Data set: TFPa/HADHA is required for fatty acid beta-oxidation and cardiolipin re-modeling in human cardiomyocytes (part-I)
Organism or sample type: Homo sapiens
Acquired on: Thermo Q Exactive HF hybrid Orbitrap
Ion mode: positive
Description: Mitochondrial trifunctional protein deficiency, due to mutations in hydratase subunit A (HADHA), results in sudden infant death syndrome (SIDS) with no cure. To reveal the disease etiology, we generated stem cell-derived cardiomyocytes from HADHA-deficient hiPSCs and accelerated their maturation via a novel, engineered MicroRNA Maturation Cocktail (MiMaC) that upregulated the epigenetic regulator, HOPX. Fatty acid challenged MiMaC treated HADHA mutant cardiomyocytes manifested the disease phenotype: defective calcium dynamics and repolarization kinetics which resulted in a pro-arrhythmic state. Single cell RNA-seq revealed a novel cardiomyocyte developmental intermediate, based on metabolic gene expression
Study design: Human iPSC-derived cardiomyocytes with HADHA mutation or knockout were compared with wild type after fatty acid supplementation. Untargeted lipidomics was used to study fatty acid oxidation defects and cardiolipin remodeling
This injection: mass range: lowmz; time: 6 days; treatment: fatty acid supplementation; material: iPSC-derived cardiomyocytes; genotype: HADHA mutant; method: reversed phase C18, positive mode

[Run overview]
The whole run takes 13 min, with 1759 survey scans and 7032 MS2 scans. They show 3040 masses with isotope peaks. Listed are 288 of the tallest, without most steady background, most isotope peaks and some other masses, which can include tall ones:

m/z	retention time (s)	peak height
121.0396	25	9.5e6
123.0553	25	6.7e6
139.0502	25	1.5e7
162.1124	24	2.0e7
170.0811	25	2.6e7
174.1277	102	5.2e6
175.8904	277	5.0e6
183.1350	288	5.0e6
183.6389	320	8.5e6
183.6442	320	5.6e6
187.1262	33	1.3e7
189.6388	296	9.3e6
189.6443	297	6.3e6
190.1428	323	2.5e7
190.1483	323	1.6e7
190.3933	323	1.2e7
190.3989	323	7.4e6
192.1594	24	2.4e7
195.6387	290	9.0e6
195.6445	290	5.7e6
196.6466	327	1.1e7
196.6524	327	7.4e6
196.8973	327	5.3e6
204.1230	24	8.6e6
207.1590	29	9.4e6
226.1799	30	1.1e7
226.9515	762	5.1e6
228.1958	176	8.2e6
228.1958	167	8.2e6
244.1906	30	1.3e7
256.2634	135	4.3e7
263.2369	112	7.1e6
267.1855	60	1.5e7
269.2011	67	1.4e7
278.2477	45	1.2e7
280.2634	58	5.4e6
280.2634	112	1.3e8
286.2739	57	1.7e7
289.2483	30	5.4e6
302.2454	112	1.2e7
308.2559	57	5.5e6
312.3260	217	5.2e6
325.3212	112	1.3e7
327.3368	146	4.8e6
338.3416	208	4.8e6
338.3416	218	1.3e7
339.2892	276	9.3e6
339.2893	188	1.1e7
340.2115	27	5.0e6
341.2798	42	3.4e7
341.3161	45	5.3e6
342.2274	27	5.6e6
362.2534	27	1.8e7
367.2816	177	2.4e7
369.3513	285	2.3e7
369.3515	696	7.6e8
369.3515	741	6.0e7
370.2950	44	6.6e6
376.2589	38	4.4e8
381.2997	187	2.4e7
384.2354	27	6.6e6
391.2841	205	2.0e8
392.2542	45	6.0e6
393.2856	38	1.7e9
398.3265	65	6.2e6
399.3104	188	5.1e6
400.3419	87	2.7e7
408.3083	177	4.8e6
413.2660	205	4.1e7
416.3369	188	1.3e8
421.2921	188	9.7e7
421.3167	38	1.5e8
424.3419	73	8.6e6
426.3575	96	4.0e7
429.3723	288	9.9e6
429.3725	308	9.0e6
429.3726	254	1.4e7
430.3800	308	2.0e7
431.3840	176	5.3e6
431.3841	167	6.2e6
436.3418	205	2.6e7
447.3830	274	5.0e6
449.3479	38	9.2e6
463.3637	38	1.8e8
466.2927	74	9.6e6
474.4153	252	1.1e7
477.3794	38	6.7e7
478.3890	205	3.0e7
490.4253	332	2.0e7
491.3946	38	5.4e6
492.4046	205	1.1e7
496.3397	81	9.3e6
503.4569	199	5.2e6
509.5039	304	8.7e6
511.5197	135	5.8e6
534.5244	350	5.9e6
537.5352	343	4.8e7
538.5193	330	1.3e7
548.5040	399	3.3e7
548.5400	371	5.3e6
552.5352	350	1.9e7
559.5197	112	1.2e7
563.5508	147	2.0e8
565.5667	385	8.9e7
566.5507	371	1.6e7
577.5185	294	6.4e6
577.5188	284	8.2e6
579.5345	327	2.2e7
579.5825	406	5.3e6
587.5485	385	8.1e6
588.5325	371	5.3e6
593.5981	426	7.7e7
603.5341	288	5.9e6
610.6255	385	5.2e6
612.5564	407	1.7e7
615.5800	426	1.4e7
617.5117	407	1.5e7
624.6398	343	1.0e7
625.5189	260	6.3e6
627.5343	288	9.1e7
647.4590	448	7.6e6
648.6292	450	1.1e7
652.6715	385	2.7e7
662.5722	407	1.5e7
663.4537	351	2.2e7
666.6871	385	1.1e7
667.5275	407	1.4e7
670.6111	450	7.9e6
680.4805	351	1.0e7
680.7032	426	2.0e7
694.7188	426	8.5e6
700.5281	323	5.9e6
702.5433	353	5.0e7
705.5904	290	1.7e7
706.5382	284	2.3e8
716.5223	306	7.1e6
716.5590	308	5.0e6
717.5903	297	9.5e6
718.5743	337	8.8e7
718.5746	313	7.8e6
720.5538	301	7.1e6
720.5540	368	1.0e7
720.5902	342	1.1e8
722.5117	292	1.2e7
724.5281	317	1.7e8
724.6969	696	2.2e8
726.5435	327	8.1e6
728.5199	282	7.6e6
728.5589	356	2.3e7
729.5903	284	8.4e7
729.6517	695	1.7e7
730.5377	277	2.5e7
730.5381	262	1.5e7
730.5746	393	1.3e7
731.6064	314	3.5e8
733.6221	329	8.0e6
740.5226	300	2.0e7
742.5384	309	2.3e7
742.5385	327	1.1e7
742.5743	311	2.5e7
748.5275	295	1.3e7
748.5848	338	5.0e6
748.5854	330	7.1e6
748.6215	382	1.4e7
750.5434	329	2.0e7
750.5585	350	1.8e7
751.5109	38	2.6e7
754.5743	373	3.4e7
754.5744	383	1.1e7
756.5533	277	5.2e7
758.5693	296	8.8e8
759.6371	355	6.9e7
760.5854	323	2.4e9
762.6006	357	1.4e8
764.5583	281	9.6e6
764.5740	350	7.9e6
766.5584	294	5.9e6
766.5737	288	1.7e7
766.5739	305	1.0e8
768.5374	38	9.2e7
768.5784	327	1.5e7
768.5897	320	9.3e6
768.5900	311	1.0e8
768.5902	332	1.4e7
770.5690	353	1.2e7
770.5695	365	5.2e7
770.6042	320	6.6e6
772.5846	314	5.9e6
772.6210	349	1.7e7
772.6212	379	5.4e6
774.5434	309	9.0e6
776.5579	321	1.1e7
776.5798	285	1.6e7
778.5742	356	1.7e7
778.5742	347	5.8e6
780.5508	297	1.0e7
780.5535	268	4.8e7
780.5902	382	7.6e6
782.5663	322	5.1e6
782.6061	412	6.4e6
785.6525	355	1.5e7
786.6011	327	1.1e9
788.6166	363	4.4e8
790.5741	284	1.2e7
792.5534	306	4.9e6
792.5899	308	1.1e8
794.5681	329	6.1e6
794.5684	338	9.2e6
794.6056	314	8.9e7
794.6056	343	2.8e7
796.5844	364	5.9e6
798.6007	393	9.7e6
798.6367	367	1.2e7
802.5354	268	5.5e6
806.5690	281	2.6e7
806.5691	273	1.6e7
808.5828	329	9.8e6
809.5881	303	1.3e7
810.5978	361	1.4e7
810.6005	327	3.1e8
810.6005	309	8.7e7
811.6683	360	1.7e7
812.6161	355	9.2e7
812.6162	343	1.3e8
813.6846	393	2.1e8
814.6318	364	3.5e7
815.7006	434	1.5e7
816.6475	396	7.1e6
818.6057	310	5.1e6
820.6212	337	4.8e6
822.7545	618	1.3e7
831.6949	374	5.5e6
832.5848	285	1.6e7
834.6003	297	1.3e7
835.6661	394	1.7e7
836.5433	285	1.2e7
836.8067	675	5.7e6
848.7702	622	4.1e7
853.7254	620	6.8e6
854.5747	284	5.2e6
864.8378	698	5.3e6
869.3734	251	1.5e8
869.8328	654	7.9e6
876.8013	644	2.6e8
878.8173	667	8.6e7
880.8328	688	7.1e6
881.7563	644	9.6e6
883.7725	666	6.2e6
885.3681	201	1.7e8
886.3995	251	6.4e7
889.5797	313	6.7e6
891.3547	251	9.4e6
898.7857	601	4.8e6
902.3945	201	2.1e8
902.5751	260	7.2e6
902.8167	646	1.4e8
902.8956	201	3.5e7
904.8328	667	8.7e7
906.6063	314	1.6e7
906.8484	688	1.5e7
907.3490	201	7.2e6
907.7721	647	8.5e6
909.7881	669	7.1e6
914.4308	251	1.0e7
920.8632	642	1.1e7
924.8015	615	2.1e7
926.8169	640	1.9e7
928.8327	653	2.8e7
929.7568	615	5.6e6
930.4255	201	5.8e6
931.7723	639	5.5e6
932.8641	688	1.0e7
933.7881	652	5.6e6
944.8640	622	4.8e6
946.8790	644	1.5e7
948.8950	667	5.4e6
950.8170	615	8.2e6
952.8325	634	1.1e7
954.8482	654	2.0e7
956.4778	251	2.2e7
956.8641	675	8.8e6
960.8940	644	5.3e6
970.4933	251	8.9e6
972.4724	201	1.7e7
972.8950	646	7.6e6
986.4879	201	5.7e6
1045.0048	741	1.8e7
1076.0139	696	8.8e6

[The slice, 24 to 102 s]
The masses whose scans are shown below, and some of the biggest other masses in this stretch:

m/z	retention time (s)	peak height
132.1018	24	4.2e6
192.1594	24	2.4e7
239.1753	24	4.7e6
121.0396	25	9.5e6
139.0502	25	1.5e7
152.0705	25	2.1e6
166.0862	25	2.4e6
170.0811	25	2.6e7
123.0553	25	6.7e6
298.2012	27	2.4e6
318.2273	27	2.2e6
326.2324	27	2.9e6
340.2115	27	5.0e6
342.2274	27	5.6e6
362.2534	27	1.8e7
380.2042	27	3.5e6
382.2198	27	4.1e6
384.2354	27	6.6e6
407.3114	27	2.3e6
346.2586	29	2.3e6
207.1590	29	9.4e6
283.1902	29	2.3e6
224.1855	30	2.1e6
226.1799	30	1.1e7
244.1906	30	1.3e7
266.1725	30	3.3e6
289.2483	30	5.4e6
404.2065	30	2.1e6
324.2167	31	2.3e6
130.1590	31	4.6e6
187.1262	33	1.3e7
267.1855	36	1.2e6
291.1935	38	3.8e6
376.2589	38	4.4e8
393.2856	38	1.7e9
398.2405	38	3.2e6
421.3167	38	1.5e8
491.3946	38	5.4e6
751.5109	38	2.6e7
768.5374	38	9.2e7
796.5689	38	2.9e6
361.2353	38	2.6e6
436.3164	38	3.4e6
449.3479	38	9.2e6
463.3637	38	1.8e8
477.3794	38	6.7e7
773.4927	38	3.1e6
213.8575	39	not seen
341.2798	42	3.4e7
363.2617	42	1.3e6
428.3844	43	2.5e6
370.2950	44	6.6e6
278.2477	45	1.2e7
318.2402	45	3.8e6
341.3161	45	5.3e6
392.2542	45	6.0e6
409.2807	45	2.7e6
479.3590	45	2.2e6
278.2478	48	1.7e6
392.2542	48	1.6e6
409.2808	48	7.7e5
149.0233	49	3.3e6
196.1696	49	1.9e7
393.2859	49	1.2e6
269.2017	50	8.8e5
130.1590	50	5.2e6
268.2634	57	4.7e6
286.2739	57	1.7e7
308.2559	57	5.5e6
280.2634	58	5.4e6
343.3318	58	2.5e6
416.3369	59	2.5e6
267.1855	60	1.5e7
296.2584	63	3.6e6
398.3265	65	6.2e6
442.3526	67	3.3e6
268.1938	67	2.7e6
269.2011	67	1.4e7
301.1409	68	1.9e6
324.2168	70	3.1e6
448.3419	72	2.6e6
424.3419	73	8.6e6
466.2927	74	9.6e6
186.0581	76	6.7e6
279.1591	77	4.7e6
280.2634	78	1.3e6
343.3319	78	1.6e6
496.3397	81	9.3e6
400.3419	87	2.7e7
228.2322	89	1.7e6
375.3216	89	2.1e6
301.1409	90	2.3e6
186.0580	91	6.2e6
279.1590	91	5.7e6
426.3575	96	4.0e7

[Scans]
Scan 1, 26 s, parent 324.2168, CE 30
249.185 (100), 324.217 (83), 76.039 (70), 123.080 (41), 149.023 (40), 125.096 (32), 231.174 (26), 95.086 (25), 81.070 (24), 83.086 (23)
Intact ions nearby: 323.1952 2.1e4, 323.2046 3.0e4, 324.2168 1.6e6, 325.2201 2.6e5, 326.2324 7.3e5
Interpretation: Composition C18H30NO4+; not identified further. Class: Carboxylic acids and derivatives.
Peak formulas, by exact mass: 76.039 C2H6NO2+; 81.070 C6H9+; 83.086 C6H11+; 95.086 C7H11+; 123.080 C8H11O+; 125.096 C8H13O+ (loss of C10H17NO3); 149.023 C8H5O3+; 231.174 C16H23O+ (loss of C2H7NO3); 249.185 C16H25O2+ (loss of C2H5NO2); 324.217 C18H30NO4+ (precursor)

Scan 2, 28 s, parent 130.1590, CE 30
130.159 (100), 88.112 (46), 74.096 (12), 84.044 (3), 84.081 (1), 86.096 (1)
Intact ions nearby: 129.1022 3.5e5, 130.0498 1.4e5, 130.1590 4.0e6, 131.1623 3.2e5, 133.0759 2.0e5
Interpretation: Composition C8H20N+; not identified further. Class: Organonitrogen compounds.
Peak formulas, by exact mass: 74.096 C4H12N+ (loss of C4H8); 88.112 C5H14N+ (loss of C3H6); 130.159 C8H20N+ (precursor)

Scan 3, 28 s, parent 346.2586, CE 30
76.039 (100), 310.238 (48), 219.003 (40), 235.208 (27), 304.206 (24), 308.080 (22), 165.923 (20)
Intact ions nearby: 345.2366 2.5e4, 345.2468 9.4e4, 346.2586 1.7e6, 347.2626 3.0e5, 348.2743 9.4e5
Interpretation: Best ion formula, uncertain: C18H36NO5+.
Peak formulas, by exact mass: 76.039 C2H6NO2+; 310.238 C18H32NO3+ (loss of 2 H2O)

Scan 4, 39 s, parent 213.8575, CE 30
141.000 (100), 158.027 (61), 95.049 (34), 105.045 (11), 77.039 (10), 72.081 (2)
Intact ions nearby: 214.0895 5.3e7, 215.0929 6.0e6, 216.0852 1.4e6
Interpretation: No annotation.

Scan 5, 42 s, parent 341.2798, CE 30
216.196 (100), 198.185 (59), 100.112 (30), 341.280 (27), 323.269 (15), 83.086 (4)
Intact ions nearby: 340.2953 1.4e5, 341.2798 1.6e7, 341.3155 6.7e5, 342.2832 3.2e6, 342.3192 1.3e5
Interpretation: [M+H]+ of CUDA (internal standard) (C19H36N2O3); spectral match. O=C(O)CCCCCCCCCCCN=C(O)NC1CCCCC1 Branching and double-bond position are not determined by this spectrum. (Lipids and lipid-like molecules / Fatty Acyls).
Peak formulas, by exact mass: 83.086 C6H11+; 100.112 C6H14N+; 198.185 C12H24NO+ (loss of C7H13NO2); 216.196 C12H26NO2+ (loss of C7H11NO); 323.269 C19H35N2O2+ (loss of H2O); 341.280 C19H37N2O3+ (precursor)

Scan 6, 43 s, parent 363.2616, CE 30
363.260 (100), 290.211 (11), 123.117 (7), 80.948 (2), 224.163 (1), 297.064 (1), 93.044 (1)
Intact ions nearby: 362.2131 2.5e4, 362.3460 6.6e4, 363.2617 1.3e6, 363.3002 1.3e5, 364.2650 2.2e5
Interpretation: Appears at about the same time as scan 5, and together they fit one molecule, C19H36N2O3, as [M+H]+ there and [M+Na]+ here. Likely CUDA (internal standard), O=C(O)CCCCCCCCCCCNC(=O)NC1CCCCC1 or a close isomer (C19H36N2O3, [M+Na]+). Class: Fatty Acyls. Another ion of the same compound would help confirm this.
Peak formulas, by exact mass: 93.044 C5H5N2+; 123.117 C9H15+; 224.163 C11H23NNaO2+ (loss of C8H13NO); 290.211 C18H28NO2+; 363.260 C19H36N2NaO3+ (precursor)

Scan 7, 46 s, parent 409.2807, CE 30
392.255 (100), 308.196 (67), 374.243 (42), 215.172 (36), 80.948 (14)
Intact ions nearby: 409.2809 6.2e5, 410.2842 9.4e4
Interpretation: Best ion formula, uncertain: C21H37N4O4+.
Ranked candidates for C21H33N3O4 [M+NH4]+: CC(C)(C)C(=O)Nc1cc(NC(=O)C(C)(C)C)c(O)c(NC(=O)C(C)(C)C)c1 (in silico) 0.17; none of these 0.83
Peak formulas, by exact mass: 308.196 C16H26N3O3+ (loss of C5H11NO); 374.243 C21H32N3O3+ (loss of H2O + NH3); 392.255 C21H34N3O4+ (loss of NH3)

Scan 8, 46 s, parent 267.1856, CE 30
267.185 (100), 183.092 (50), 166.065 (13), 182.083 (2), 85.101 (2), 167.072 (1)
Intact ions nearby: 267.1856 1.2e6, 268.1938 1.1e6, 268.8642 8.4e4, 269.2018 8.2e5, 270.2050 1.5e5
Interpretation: Composition C18H23N2+; not identified further.
Ranked candidates for C18H22N2 [M+H]+: CC(C)CC(C)N=C1C=CC(=Nc2ccccc2)C=C1 0.30; CCC(C)C(C)N=C1C=CC(=Nc2ccccc2)C=C1 0.04; none of these 0.66
Peak formulas, by exact mass: 166.065 C12H8N+ (loss of C6H15N); 183.092 C12H11N2+ (loss of C6H12); 267.185 C18H23N2+ (precursor)

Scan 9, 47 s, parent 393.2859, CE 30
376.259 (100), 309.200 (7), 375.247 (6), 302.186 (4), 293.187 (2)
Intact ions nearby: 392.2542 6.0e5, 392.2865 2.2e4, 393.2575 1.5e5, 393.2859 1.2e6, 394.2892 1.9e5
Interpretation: Best ion formula, uncertain: C21H37N4O3+.
Ranked candidates for C21H33N3O3 [M+NH4]+: CC(C)(C)C(=O)Nc1cc(NC(=O)C(C)(C)C)cc(NC(=O)C(C)(C)C)c1 0.35; N-[3,5-bis(3-methylbutanoylamino)phenyl]-3-methylbutanamide, CC(C)CC(=O)Nc1cc(NC(=O)CC(C)C)cc(NC(=O)CC(C)C)c1 0.18; none of these 0.47
Peak formulas, by exact mass: 376.259 C21H34N3O3+ (loss of NH3)

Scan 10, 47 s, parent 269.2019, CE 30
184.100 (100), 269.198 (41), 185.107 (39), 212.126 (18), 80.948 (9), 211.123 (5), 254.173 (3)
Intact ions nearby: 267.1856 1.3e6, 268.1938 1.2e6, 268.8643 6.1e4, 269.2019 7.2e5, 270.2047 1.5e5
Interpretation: C18H24N2, seen as [M+H]+; assigned to 6PPD, CC(C)CC(C)Nc1ccc(Nc2ccccc2)cc1. Class: Organonitrogen compounds.
Ranked candidates for C18H24N2 [M+H]+: 6PPD, CC(C)CC(C)Nc1ccc(Nc2ccccc2)cc1 0.95; none of these 0.05
Peak formulas, by exact mass: 184.100 C12H12N2+•; 185.107 C12H13N2+ (loss of C6H12); 211.123 C14H15N2+ (loss of C4H10); 269.198 C18H25N2+ (precursor)

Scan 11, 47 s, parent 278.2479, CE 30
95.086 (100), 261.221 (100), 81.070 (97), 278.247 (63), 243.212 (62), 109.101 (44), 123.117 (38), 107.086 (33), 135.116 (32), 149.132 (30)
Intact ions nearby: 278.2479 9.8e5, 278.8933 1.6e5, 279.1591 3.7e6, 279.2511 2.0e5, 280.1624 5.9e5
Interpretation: Composition C18H32NO+; not identified further.
Peak formulas, by exact mass: 81.070 C6H9+ (loss of C12H23NO); 95.086 C7H11+ (loss of C11H21NO); 107.086 C8H11+ (loss of C10H21NO); 109.101 C8H13+ (loss of C10H19NO); 123.117 C9H15+ (loss of C9H17NO); 135.116 C10H15+ (loss of C8H17NO); 149.132 C11H17+ (loss of C7H15NO); 243.212 C18H27+ (loss of H2O + NH3); 261.221 C18H29O+ (loss of NH3); 278.247 C18H32NO+ (precursor)

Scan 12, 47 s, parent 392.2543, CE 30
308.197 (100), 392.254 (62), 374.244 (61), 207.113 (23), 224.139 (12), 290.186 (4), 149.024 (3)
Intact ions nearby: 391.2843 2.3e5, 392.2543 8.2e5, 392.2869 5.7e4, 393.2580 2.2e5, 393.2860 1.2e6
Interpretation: Composition C21H34N3O4+; not identified further. Class: Benzene and substituted derivatives.
Peak formulas, by exact mass: 207.113 C11H15N2O2+ (loss of C10H19NO2); 224.139 C11H18N3O2+ (loss of C10H16O2); 290.186 C16H24N3O2+ (loss of C5H10O2); 308.197 C16H26N3O3+ (loss of C5H8O); 374.244 C21H32N3O3+ (loss of H2O); 392.254 C21H34N3O4+ (precursor)

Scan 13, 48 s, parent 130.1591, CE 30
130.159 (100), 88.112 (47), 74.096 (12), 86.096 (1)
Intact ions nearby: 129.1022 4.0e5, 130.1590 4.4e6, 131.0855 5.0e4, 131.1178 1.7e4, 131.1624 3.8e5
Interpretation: Composition C8H20N+; not identified further. Class: Organonitrogen compounds.
Peak formulas, by exact mass: 74.096 C4H12N+ (loss of C4H8); 88.112 C5H14N+ (loss of C3H6); 130.159 C8H20N+ (precursor)

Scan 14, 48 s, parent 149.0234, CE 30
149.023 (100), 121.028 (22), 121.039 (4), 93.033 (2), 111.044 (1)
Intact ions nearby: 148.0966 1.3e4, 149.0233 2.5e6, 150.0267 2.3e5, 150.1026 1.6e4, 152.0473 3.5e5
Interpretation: Composition C8H5O3+; not identified further.
Peak formulas, by exact mass: 93.033 C6H5O+ (loss of C2O2); 121.028 C7H5O2+ (loss of CO); 149.023 C8H5O3+ (precursor)

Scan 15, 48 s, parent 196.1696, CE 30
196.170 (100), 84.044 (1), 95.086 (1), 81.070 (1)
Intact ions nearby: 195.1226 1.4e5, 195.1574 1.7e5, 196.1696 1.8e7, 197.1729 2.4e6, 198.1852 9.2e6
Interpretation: Composition C12H22NO+; not identified further.
Peak formulas, by exact mass: 81.070 C6H9+ (loss of C6H13NO); 84.044 C4H6NO+ (loss of C8H16); 95.086 C7H11+ (loss of C5H11NO); 196.170 C12H22NO+ (precursor)

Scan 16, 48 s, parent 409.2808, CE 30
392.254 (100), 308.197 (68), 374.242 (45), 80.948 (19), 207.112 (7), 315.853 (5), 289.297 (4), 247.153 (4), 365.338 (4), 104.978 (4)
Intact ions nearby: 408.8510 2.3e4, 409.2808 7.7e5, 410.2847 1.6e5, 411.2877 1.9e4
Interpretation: Best ion formula, uncertain: C21H37N4O4+.
Ranked candidates for C21H33N3O4 [M+NH4]+: CC(C)(C)C(=O)Nc1cc(NC(=O)C(C)(C)C)c(O)c(NC(=O)C(C)(C)C)c1 (in silico) 0.17; none of these 0.83
Peak formulas, by exact mass: 207.112 C11H15N2O2+; 308.197 C16H26N3O3+ (loss of C5H11NO); 392.254 C21H34N3O4+ (loss of NH3)

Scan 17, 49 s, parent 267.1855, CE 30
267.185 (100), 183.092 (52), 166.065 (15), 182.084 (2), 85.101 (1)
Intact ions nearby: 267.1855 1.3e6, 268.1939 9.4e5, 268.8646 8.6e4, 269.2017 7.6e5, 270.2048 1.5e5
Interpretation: Composition C18H23N2+; not identified further.
Ranked candidates for C18H22N2 [M+H]+: CC(C)CC(C)N=C1C=CC(=Nc2ccccc2)C=C1 0.30; CCC(C)C(C)N=C1C=CC(=Nc2ccccc2)C=C1 0.04; none of these 0.66
Peak formulas, by exact mass: 166.065 C12H8N+ (loss of C6H15N); 183.092 C12H11N2+ (loss of C6H12); 267.185 C18H23N2+ (precursor)

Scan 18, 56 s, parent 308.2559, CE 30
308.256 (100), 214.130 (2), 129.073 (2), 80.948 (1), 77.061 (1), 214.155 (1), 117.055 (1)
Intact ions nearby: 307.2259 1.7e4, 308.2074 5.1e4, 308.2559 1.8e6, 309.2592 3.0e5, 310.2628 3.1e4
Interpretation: Composition C17H35NNaO2+; not identified further. Another ion of the same compound would help confirm this.

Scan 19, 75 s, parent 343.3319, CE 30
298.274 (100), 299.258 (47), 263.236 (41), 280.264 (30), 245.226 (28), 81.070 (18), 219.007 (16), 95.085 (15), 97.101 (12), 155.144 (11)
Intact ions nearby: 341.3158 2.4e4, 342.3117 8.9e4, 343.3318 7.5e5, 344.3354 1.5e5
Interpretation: Best ion formula, uncertain: C20H43N2O2+. This scan alone may not settle the call.
Peak formulas, by exact mass: 81.070 C6H9+; 95.085 C7H11+; 97.101 C7H13+; 155.144 C10H19O+ (loss of C10H24N2O); 280.264 C18H34NO+; 298.274 C18H36NO2+ (loss of C2H7N)

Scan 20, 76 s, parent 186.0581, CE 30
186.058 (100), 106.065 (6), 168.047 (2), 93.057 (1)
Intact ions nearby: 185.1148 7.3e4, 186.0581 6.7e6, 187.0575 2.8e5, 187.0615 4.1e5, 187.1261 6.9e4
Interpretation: Best ion formula, uncertain: C8H12NO2S+. This spectrum alone may not be enough to confirm it.
Peak formulas, by exact mass: 93.057 C6H7N+•; 106.065 C7H8N+ (loss of CH4O2S); 168.047 C8H10NOS+ (loss of H2O); 186.058 C8H12NO2S+ (precursor)

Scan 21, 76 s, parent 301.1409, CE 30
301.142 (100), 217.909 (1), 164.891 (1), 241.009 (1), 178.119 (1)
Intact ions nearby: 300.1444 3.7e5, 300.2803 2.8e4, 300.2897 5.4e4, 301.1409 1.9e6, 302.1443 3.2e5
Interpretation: Composition C16H22NaO4+; not identified further. Another ion of the same compound would help confirm this.

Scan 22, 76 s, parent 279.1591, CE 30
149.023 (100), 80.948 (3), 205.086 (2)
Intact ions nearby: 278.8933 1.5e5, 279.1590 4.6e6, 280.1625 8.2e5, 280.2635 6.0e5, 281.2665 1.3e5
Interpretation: Ion C16H23O4+, likely [M+H]+ of C16H22O4; structure open. Class: Benzene and substituted derivatives.
Ranked candidates for C16H22O4 [M+H]+: Dibutyl phthalate, CCCCOC(=O)c1ccccc1C(=O)OCCCC 0.38; Octyl hydrogen phthalate, CCCCCCCCOC(=O)c1ccccc1C(=O)O 0.03; Diisobutyl phthalate, CC(C)COC(=O)c1ccccc1C(=O)OCC(C)C 0.03; none of these 0.56
Peak formulas, by exact mass: 149.023 C8H5O3+ (loss of C8H18O)

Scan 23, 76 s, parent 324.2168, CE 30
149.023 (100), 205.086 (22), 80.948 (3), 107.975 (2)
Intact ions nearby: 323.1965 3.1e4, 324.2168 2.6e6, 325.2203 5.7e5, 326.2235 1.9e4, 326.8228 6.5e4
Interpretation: Ion C18H30NO4+, likely [M+NH4]+ of C18H26O4; structure open. Class: Benzene and substituted derivatives.
Ranked candidates for C18H26O4 [M+NH4]+: 1-O-butyl 2-O-hexyl benzene-1,2-dicarboxylate, CCCCCCOC(=O)c1ccccc1C(=O)OCCCC 0.12; none of these 0.88
Peak formulas, by exact mass: 149.023 C8H5O3+

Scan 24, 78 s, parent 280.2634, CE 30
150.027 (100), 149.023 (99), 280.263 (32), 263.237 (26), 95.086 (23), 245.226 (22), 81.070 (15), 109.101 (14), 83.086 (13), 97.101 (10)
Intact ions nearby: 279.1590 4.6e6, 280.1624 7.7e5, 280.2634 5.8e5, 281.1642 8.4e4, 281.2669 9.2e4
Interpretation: Elutes with scan 19, whose fragments include this mass, so it may be a piece formed before the scan. From this scan alone: Best ion formula, uncertain: C18H34NO+. Much of the strong signal is not assigned to this ion. The spectrum may be mixed.

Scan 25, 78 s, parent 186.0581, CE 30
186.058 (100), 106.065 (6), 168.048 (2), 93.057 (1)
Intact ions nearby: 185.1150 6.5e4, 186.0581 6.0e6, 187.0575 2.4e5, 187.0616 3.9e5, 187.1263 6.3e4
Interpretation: Best ion formula, uncertain: C8H12NO2S+. This spectrum alone may not be enough to confirm it.
Peak formulas, by exact mass: 93.057 C6H7N+•; 106.065 C7H8N+ (loss of CH4O2S); 168.048 C8H10NOS+ (loss of H2O); 186.058 C8H12NO2S+ (precursor)

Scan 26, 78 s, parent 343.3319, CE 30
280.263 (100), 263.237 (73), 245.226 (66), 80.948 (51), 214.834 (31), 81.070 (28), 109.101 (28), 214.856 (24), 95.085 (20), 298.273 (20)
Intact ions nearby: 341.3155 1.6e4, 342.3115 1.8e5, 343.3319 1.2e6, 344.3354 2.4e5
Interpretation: Best ion formula, uncertain: C20H43N2O2+.

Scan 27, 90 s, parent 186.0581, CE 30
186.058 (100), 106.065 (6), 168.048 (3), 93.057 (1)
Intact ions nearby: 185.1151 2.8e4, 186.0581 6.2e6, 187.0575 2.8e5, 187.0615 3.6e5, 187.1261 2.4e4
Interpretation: Best ion formula, uncertain: C8H12NO2S+. This spectrum alone may not be enough to confirm it.
Peak formulas, by exact mass: 93.057 C6H7N+•; 106.065 C7H8N+ (loss of CH4O2S); 168.048 C8H10NOS+ (loss of H2O); 186.058 C8H12NO2S+ (precursor)

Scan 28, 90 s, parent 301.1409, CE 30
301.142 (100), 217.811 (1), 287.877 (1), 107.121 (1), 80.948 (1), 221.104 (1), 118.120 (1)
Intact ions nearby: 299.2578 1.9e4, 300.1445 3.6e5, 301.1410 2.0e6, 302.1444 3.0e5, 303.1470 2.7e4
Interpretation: Composition C16H22NaO4+; not identified further. Another ion of the same compound would help confirm this.

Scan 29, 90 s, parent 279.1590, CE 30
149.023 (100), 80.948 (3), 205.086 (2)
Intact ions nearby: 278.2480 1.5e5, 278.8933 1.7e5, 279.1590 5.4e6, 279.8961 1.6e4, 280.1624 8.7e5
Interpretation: Ion C16H23O4+, likely [M+H]+ of C16H22O4; structure open. Class: Benzene and substituted derivatives.
Ranked candidates for C16H22O4 [M+H]+: Dibutyl phthalate, CCCCOC(=O)c1ccccc1C(=O)OCCCC 0.38; none of these 0.62
Peak formulas, by exact mass: 149.023 C8H5O3+ (loss of C8H18O)

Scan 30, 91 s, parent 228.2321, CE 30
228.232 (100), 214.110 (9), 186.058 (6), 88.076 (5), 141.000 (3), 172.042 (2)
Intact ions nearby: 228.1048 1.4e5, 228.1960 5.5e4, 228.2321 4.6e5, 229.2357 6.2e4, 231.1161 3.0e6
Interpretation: Best ion formula, uncertain: C14H30NO+.

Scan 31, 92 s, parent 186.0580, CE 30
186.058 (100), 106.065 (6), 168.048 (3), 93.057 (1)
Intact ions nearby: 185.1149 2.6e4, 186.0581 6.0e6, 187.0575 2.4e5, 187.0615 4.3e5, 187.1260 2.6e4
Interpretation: Best ion formula, uncertain: C8H12NO2S+. This spectrum alone may not be enough to confirm it.
Peak formulas, by exact mass: 93.057 C6H7N+•; 106.065 C7H8N+ (loss of CH4O2S); 168.048 C8H10NOS+ (loss of H2O); 186.058 C8H12NO2S+ (precursor)

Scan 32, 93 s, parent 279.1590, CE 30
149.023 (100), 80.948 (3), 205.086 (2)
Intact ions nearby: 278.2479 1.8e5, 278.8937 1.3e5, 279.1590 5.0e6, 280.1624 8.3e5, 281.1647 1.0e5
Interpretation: Tentatively Dibutyl phthalate, CCCCOC(=O)c1ccccc1C(=O)OCCCC or a related isomer (C16H22O4, [M+H]+). Class: Benzene and substituted derivatives.
Ranked candidates for C16H22O4 [M+H]+: Dibutyl phthalate, CCCCOC(=O)c1ccccc1C(=O)OCCCC 0.38; Diisobutyl phthalate, CC(C)COC(=O)c1ccccc1C(=O)OCC(C)C 0.04; Octyl hydrogen phthalate, CCCCCCCCOC(=O)c1ccccc1C(=O)O 0.03; none of these 0.55
Peak formulas, by exact mass: 149.023 C8H5O3+ (loss of C8H18O)

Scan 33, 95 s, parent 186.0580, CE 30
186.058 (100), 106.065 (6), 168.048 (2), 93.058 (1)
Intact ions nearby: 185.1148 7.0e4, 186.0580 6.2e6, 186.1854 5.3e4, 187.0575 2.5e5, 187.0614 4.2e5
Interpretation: Best ion formula, uncertain: C8H12NO2S+. This spectrum alone may not be enough to confirm it.
Peak formulas, by exact mass: 93.058 C6H7N+•; 106.065 C7H8N+ (loss of CH4O2S); 168.048 C8H10NOS+ (loss of H2O); 186.058 C8H12NO2S+ (precursor)

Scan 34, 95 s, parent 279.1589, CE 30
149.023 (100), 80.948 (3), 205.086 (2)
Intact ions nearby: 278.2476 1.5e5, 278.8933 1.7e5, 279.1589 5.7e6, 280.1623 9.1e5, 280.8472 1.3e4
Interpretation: Tentatively Dibutyl phthalate, CCCCOC(=O)c1ccccc1C(=O)OCCCC or a related isomer (C16H22O4, [M+H]+). Class: Benzene and substituted derivatives.
Ranked candidates for C16H22O4 [M+H]+: Dibutyl phthalate, CCCCOC(=O)c1ccccc1C(=O)OCCCC 0.38; Diisobutyl phthalate, CC(C)COC(=O)c1ccccc1C(=O)OCC(C)C 0.04; Octyl hydrogen phthalate, CCCCCCCCOC(=O)c1ccccc1C(=O)O 0.03; none of these 0.55
Peak formulas, by exact mass: 149.023 C8H5O3+ (loss of C8H18O)

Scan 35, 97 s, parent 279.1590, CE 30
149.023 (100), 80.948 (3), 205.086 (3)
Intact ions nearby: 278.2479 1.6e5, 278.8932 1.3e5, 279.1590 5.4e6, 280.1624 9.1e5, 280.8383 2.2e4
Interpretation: Ion C16H23O4+, likely [M+H]+ of C16H22O4; structure open. Class: Benzene and substituted derivatives.
Ranked candidates for C16H22O4 [M+H]+: Dibutyl phthalate, CCCCOC(=O)c1ccccc1C(=O)OCCCC 0.38; Octyl hydrogen phthalate, CCCCCCCCOC(=O)c1ccccc1C(=O)O 0.03; none of these 0.59
Peak formulas, by exact mass: 149.023 C8H5O3+ (loss of C8H18O)

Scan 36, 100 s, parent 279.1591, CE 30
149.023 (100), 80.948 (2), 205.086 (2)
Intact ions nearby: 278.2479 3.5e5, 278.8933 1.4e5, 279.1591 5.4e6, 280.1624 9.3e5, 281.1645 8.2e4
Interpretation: Ion C16H23O4+, likely [M+H]+ of C16H22O4; structure open. Class: Benzene and substituted derivatives.
Ranked candidates for C16H22O4 [M+H]+: Dibutyl phthalate, CCCCOC(=O)c1ccccc1C(=O)OCCCC 0.38; none of these 0.62
Peak formulas, by exact mass: 149.023 C8H5O3+ (loss of C8H18O)

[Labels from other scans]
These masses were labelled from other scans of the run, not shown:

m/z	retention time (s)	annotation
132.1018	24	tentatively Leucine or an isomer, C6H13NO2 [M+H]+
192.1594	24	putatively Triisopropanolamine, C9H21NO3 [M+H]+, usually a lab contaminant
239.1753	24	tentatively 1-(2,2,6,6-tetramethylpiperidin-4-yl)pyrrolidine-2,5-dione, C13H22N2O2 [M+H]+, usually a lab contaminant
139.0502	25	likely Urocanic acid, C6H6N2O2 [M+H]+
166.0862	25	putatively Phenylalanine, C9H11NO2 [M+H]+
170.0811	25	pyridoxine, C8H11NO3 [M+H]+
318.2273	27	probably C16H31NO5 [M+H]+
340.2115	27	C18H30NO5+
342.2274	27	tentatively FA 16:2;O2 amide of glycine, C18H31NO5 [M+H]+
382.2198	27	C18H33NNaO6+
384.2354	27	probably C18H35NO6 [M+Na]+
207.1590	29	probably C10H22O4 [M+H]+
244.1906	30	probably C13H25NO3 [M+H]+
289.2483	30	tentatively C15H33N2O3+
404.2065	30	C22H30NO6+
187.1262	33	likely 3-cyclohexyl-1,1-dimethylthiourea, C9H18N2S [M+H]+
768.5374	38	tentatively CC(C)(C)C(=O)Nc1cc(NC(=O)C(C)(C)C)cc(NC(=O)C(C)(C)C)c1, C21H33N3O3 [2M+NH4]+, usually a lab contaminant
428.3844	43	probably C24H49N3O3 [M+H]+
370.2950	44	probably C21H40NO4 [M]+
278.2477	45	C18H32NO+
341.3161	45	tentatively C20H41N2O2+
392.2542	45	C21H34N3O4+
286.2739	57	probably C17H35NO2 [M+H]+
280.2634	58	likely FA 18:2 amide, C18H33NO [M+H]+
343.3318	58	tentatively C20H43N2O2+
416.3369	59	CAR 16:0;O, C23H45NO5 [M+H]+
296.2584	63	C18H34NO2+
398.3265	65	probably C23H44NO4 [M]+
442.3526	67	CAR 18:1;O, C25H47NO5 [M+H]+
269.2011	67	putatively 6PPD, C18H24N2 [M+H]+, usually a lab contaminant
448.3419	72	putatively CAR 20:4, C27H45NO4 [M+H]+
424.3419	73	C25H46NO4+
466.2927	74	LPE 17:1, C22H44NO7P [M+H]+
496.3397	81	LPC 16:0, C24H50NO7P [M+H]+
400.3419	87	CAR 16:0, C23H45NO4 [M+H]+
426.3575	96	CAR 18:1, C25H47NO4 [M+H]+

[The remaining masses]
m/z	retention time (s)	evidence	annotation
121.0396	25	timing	probably [M+H-H2O]+ of the molecule that gives 139.0502 (likely Urocanic acid)
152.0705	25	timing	probably [M+H-H2O]+ of the molecule that gives 170.0811 (pyridoxine)
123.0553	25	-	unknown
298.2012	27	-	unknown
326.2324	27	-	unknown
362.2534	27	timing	probably [M+H]+ of the molecule that gives 384.2354 (C18H35NO6)
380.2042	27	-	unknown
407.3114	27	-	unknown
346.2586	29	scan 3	tentatively C18H36NO5+
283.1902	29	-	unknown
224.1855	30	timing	probably [M+NH4]+ of the molecule that gives 207.1590 (C10H22O4)
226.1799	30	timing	probably [M+H-H2O]+ of the molecule that gives 244.1906 (C13H25NO3)
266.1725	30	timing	probably [M+Na]+ of the molecule that gives 244.1906 (C13H25NO3)
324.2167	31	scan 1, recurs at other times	C18H30NO4+ (perhaps background, or a peak's tail)
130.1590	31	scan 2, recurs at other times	C8H20N+ (perhaps background, or a peak's tail)
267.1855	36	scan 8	C18H23N2+
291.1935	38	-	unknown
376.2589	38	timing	probably [M+H]+ of the molecule that gives 768.5374 (C21H33N3O3), usually a lab contaminant
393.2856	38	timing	probably [M+NH4]+ of the molecule that gives 768.5374 (C21H33N3O3), usually a lab contaminant
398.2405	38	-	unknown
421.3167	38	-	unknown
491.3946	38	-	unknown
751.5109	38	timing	probably [2M+H]+ of the molecule that gives 768.5374 (C21H33N3O3), usually a lab contaminant
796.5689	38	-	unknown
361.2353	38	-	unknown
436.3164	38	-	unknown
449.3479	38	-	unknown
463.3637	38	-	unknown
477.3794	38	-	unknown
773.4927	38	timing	probably [2M+Na]+ of the molecule that gives 768.5374 (C21H33N3O3), usually a lab contaminant
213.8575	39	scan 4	unknown
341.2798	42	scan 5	putatively CUDA (internal standard) or an isomer, C19H36N2O3 [M+H]+, often an added standard
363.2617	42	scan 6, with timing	probably [M+Na]+ of the molecule that gives 341.2798 (putatively CUDA (internal standard) or an isomer), often an added standard
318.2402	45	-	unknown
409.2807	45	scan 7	tentatively C21H37N4O4+
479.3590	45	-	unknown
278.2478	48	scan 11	C18H32NO+
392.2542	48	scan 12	C21H34N3O4+
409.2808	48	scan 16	tentatively C21H37N4O4+
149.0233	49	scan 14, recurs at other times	C8H5O3+ (perhaps background, or a peak's tail)
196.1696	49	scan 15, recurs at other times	C12H22NO+ (perhaps background, or a peak's tail)
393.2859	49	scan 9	tentatively C21H37N4O3+
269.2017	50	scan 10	6PPD, C18H24N2 [M+H]+, usually a lab contaminant
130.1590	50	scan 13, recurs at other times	C8H20N+ (perhaps background, or a peak's tail)
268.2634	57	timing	probably [M+H-H2O]+ of the molecule that gives 286.2739 (C17H35NO2)
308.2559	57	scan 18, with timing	probably [M+Na]+ of the molecule that gives 286.2739 (C17H35NO2)
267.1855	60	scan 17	C18H23N2+
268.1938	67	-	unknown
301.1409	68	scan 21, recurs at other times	probably C16H22NaO4+ (perhaps background, or a peak's tail)
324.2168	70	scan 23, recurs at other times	probably C18H26O4 [M+NH4]+ (perhaps background, or a peak's tail)
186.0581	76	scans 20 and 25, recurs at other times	tentatively C8H12NO2S+ (perhaps background, or a peak's tail)
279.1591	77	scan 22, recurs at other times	probably C16H22O4 [M+H]+ (perhaps background, or a peak's tail)
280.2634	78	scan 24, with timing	C18H34NO+, probably an in-source fragment of the molecule that gives 343.3319 (tentatively C20H43N2O2+)
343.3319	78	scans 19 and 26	tentatively C20H43N2O2+
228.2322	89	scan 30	tentatively C14H30NO+
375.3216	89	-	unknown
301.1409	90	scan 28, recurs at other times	probably C16H22NaO4+ (perhaps background, or a peak's tail)
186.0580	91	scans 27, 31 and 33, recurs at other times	tentatively C8H12NO2S+ (perhaps background, or a peak's tail)
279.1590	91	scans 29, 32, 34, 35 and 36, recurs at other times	tentatively Dibutyl phthalate or an isomer, C16H22O4 [M+H]+, usually a lab contaminant (perhaps background, or a peak's tail)

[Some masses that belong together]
- At 25 s, 2 masses probably come from one molecule, pyridoxine (C8H11NO3): 170.0811 [M+H]+ and 152.0705 [M+H-H2O]+.
- At 25 s, 2 masses probably come from one molecule, likely Urocanic acid (C6H6N2O2): 139.0502 [M+H]+ and 121.0396 [M+H-H2O]+.
- At 27 s, 2 masses probably come from one molecule, C18H35NO6: 384.2354 [M+Na]+ and 362.2534 [M+H]+.
- At 29 s, 2 masses probably come from one molecule, C10H22O4: 207.1590 [M+H]+ and 224.1855 [M+NH4]+.
- At 30 s, 3 masses probably come from one molecule, C13H25NO3: 244.1906 [M+H]+, 266.1725 [M+Na]+ and 226.1799 [M+H-H2O]+.
- At 38 s, 5 masses probably come from one molecule, tentatively CC(C)(C)C(=O)Nc1cc(NC(=O)C(C)(C)C)cc(NC(=O)C(C)(C)C)c1 (C21H33N3O3), usually a lab contaminant: 768.5374 [2M+NH4]+, 376.2589 [M+H]+, 393.2856 [M+NH4]+, 751.5109 [2M+H]+ and 773.4927 [2M+Na]+.
- At 42 s, 2 masses probably come from one molecule, putatively CUDA (internal standard) or an isomer (C19H36N2O3), often an added standard: 341.2798 [M+H]+ and 363.2617 [M+Na]+.
- At 57 s, 3 masses probably come from one molecule, C17H35NO2: 286.2739 [M+H]+, 308.2559 [M+Na]+ and 268.2634 [M+H-H2O]+.